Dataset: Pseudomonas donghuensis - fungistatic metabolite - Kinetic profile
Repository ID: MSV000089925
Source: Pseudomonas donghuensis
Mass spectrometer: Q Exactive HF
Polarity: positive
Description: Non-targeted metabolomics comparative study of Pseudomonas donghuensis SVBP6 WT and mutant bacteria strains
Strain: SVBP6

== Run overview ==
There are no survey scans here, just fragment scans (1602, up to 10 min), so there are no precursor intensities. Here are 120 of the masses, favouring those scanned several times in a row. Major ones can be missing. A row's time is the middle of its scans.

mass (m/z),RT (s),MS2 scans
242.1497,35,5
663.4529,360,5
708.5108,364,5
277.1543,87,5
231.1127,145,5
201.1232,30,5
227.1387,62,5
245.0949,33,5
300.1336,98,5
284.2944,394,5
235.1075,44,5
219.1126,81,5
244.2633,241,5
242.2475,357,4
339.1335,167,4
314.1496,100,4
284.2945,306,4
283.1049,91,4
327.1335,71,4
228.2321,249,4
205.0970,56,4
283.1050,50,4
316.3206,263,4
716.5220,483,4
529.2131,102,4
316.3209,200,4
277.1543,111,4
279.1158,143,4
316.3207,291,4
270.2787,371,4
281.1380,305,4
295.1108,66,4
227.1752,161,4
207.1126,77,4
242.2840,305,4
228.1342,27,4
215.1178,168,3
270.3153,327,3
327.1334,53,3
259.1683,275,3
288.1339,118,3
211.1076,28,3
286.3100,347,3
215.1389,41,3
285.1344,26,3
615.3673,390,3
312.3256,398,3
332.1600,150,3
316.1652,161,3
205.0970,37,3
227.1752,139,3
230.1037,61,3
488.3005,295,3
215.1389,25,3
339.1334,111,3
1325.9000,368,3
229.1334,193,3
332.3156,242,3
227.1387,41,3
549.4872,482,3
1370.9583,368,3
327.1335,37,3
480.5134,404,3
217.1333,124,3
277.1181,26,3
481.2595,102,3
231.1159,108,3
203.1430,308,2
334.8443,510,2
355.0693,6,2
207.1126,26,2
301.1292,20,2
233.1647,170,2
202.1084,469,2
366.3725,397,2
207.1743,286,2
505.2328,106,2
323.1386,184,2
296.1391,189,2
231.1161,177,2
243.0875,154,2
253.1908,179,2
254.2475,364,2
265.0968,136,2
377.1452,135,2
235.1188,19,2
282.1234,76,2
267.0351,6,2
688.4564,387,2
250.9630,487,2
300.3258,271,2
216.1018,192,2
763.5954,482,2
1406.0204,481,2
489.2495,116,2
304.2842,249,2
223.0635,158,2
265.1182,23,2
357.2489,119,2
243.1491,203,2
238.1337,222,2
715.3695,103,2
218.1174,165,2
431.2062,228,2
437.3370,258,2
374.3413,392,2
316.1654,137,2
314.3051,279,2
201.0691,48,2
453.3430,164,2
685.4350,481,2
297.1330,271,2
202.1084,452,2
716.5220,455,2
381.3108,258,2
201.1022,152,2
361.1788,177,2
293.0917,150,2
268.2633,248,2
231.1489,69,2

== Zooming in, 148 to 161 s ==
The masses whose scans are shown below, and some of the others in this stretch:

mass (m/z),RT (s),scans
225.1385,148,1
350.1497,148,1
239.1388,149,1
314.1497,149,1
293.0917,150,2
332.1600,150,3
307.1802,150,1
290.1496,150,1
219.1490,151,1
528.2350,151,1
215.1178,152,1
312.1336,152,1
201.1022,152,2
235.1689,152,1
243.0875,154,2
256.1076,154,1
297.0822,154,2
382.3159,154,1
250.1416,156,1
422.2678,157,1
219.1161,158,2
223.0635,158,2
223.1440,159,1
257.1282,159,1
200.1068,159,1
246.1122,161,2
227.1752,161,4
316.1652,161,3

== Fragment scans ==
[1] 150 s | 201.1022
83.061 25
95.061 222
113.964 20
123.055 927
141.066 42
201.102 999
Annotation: Assigned product ions: 123.055 C6H7N2O+, 95.061 C5H7N2+. Likely formula C12H12N2O ([M+H]+, ion C12H13N2O+). (p = 0.98).
Possible structures for C12H12N2O [M+H]+ (probability): 3-benzyl-5-methyl-1H-pyrazin-2-one, Cc1c[nH]c(=O)c(Cc2ccccc2)n1 (0.19); Cc1cnc(Cc2ccccc2)c(=O)[nH]1 (in silico) (0.04); none of these (0.77)

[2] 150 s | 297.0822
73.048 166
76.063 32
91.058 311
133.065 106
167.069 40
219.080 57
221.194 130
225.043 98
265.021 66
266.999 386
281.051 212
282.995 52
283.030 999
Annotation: Probably not a sample metabolite as such: iron adduct ion, FeC10H25O4S+. (p = 0.68)

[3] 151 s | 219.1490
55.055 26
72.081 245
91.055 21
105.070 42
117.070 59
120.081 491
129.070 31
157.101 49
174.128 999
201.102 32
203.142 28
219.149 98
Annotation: Ion formula C13H19N2O+; adduct and structure open. (p = 1.00). Class: Carboxylic acids and derivatives.
Possible structures (probability): 3-benzyl-6,6-dimethylpiperazin-2-one, CC1(C)CNC(Cc2ccccc2)C(=O)N1 as [M+H]+ (0.15); 2-[(2-hydroxy-2-phenylethyl)amino]-3-methylbutanamide, CC(C)C(NCC(O)c1ccccc1)C(N)=O as [M+H-H2O]+ (0.04); none of these (0.81)

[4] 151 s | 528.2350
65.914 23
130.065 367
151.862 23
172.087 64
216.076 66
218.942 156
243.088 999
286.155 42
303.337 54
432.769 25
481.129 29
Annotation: Likely formula C14H13N3O2 ([2M+NH4]+, ion C28H30N7O4+). Another ion of the same compound would help confirm this. (p = 0.80)

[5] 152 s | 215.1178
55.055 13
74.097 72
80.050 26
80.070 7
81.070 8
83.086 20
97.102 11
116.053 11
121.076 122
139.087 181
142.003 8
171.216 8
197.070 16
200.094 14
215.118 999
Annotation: Fragment formulas: 139.087 C7H11N2O+, 121.076 C7H9N2+, 80.050 C5H6N+. Likely formula C13H14N2O ([M+H]+, ion C13H15N2O+). (p = 0.95).
Possible structures for C13H14N2O [M+H]+ (probability): 4-[(5,6-dimethylpyrazin-2-yl)methyl]phenol, Cc1ncc(Cc2ccc(O)cc2)nc1C (0.11); Cc1cnc(C)c(Cc2ccc(O)cc2)n1 (in silico) (0.05); none of these (0.84)

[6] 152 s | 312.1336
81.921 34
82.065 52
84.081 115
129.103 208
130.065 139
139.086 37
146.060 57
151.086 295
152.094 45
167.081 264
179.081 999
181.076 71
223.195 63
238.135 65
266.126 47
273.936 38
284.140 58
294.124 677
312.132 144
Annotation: Assigned ions: 294.124 C17H16N3O2+, 179.081 C9H11N2O2+, 167.081 C8H11N2O2+, 151.086 C8H11N2O+. Likely formula C17H17N3O3 ([M+H]+, ion C17H18N3O3+). (p = 0.93) Class: Indoles and derivatives.

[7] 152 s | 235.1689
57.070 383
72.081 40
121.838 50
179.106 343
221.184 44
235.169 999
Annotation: Assigned ions: 179.106 C11H15O2+, 57.070 C4H9+. Likely formula C15H22O2 ([M+H]+, ion C15H23O2+). (p = 0.91).
Possible structures for C15H22O2 [M+H]+ (probability): 3,5-Ditert-butyl-4-hydroxybenzaldehyde, CC(C)(C)c1cc(C=O)cc(C(C)(C)C)c1O (0.41); 3,5-Di-tert-butylsalicylaldehyde, CC(C)(C)c1cc(C=O)c(O)c(C(C)(C)C)c1 (0.06); none of these (0.53)

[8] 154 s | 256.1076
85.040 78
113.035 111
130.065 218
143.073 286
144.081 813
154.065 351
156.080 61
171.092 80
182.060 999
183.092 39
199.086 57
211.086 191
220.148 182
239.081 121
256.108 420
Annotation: Fragments: 239.081 C14H11N2O2+, 211.086 C13H11N2O+, 182.060 C12H8NO+, 154.065 C11H8N+, 144.081 C10H10N+, 130.065 C9H8N+. Likely formula C14H13N3O2 ([M+H]+, ion C14H14N3O2+). (p = 0.87).
Possible structures for C14H13N3O2 [M+H]+ (probability): O=C1NCC(=O)N2Cc3[nH]c4ccccc4c3CC12 (0.44); none of these (0.56)

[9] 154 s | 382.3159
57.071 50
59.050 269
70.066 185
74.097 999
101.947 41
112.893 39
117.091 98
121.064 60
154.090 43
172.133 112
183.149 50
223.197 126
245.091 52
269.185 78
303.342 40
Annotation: Small ions: 172.133 C9H18NO2+, 121.064 C8H9O+, 117.091 C6H13O2+, 74.097 C4H12N+. Formula: undetermined. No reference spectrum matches.

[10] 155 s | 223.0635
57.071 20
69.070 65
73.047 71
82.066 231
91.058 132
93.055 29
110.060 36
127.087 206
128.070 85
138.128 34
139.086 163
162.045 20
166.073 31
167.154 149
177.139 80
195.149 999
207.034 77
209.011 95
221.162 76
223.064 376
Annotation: Small ions: 82.066 C5H8N+, 69.070 C5H9+. Formula: undetermined. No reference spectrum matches.

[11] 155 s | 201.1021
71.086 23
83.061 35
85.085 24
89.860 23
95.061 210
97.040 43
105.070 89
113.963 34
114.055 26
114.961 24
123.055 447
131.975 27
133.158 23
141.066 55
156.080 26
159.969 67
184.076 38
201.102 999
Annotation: Precursor loses C6H6 to 123.055. Fragment formulas: 123.055 C6H7N2O+, 105.070 C8H9+, 97.040 C4H5N2O+, 95.061 C5H7N2+. Likely formula C12H12N2O ([M+H]+, ion C12H13N2O+). (p = 0.85).
Possible structures for C12H12N2O [M+H]+ (probability): 3-benzyl-5-methyl-1H-pyrazin-2-one, Cc1c[nH]c(=O)c(Cc2ccccc2)n1 (0.14); Cc1cnc(Cc2ccccc2)c(=O)[nH]1 (in silico) (0.06); none of these (0.80)

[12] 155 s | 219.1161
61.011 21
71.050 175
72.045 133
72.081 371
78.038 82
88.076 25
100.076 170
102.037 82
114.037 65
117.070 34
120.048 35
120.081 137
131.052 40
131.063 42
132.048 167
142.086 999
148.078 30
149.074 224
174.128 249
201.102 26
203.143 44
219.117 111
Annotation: Assigned product ions: 142.086 C7H12NO2+, 72.081 C4H10N+. Ion formula C9H19N2O2S+; adduct and structure open. (p = 0.98) Class: Carboxylic acids and derivatives.

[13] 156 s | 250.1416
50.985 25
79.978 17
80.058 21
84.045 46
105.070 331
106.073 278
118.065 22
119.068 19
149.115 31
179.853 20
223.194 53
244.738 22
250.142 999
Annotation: Small ions: 118.065 C8H8N+, 84.045 C4H6NO+. Formula: undetermined. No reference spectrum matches.

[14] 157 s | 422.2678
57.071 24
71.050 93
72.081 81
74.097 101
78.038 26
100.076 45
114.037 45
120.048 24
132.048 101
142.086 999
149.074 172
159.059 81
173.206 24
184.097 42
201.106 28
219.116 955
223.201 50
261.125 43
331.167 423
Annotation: Small ions: 142.086 C7H12NO2+, 72.081 C4H10N+. Formula: undetermined. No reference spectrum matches.

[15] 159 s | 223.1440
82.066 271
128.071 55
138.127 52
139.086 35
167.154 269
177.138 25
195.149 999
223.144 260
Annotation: Assigned ions: 195.149 C11H19N2O+, 167.154 C10H19N2+, 138.127 C9H16N+, 128.071 C6H10NO2+, 82.066 C5H8N+. Ion formula C12H19N2O2+; adduct and structure open. (p = 1.00)

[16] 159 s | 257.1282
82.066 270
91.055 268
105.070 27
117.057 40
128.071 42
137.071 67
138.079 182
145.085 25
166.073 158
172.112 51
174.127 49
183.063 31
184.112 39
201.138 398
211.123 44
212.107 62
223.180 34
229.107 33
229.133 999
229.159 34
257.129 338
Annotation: Assigned product ions: 229.133 C14H17N2O+, 201.138 C13H17N2+, 82.066 C5H8N+. Ion formula C15H17N2O2+; adduct and structure open. (p = 0.99) Class: Carboxylic acids and derivatives.

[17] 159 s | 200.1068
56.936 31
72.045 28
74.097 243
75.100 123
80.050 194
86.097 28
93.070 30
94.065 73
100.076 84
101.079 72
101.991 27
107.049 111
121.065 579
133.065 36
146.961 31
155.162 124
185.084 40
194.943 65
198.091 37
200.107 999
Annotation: Assigned ions: 133.065 C9H9O+, 121.065 C8H9O+, 107.049 C7H7O+, 100.076 C5H10NO+, 94.065 C6H8N+, 80.050 C5H6N+. Ion formula C13H14NO+; adduct and structure open. (p = 0.98)

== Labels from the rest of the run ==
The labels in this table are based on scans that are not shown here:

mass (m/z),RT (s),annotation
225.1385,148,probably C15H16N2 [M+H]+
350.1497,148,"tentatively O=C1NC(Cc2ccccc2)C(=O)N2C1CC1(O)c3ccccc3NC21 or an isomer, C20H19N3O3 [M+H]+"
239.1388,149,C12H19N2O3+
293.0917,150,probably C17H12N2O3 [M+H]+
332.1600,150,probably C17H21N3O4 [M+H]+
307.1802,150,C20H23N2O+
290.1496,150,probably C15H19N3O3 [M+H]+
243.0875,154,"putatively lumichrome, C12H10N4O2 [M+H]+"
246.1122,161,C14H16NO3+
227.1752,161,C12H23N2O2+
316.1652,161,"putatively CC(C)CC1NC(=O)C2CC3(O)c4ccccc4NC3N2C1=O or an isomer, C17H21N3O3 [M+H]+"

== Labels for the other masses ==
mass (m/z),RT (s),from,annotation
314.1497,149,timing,probably [M+H-H2O]+ of the molecule that gives 332.1600 (C17H21N3O4)
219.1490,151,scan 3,C13H19N2O+
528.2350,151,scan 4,probably C14H13N3O2 [2M+NH4]+
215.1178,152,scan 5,probably C13H14N2O [M+H]+
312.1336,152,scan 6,probably C17H17N3O3 [M+H]+
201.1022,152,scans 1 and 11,probably C12H12N2O [M+H]+
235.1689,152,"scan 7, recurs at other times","probably C15H22O2 [M+H]+ (perhaps background, or a peak's tail)"
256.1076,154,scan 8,probably C14H13N3O2 [M+H]+
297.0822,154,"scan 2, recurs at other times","probably an iron adduct ion (perhaps background, or a peak's tail)"
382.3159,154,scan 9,unknown
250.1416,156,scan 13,unknown
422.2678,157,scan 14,unknown
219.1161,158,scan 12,C9H19N2O2S+
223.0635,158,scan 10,unknown
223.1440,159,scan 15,C12H19N2O2+
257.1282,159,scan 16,C15H17N2O2+
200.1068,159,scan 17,C13H14NO+

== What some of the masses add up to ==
- At 150 s, 2 masses probably come from one molecule, C17H21N3O4: 332.1600 [M+H]+ and 314.1497 [M+H-H2O]+.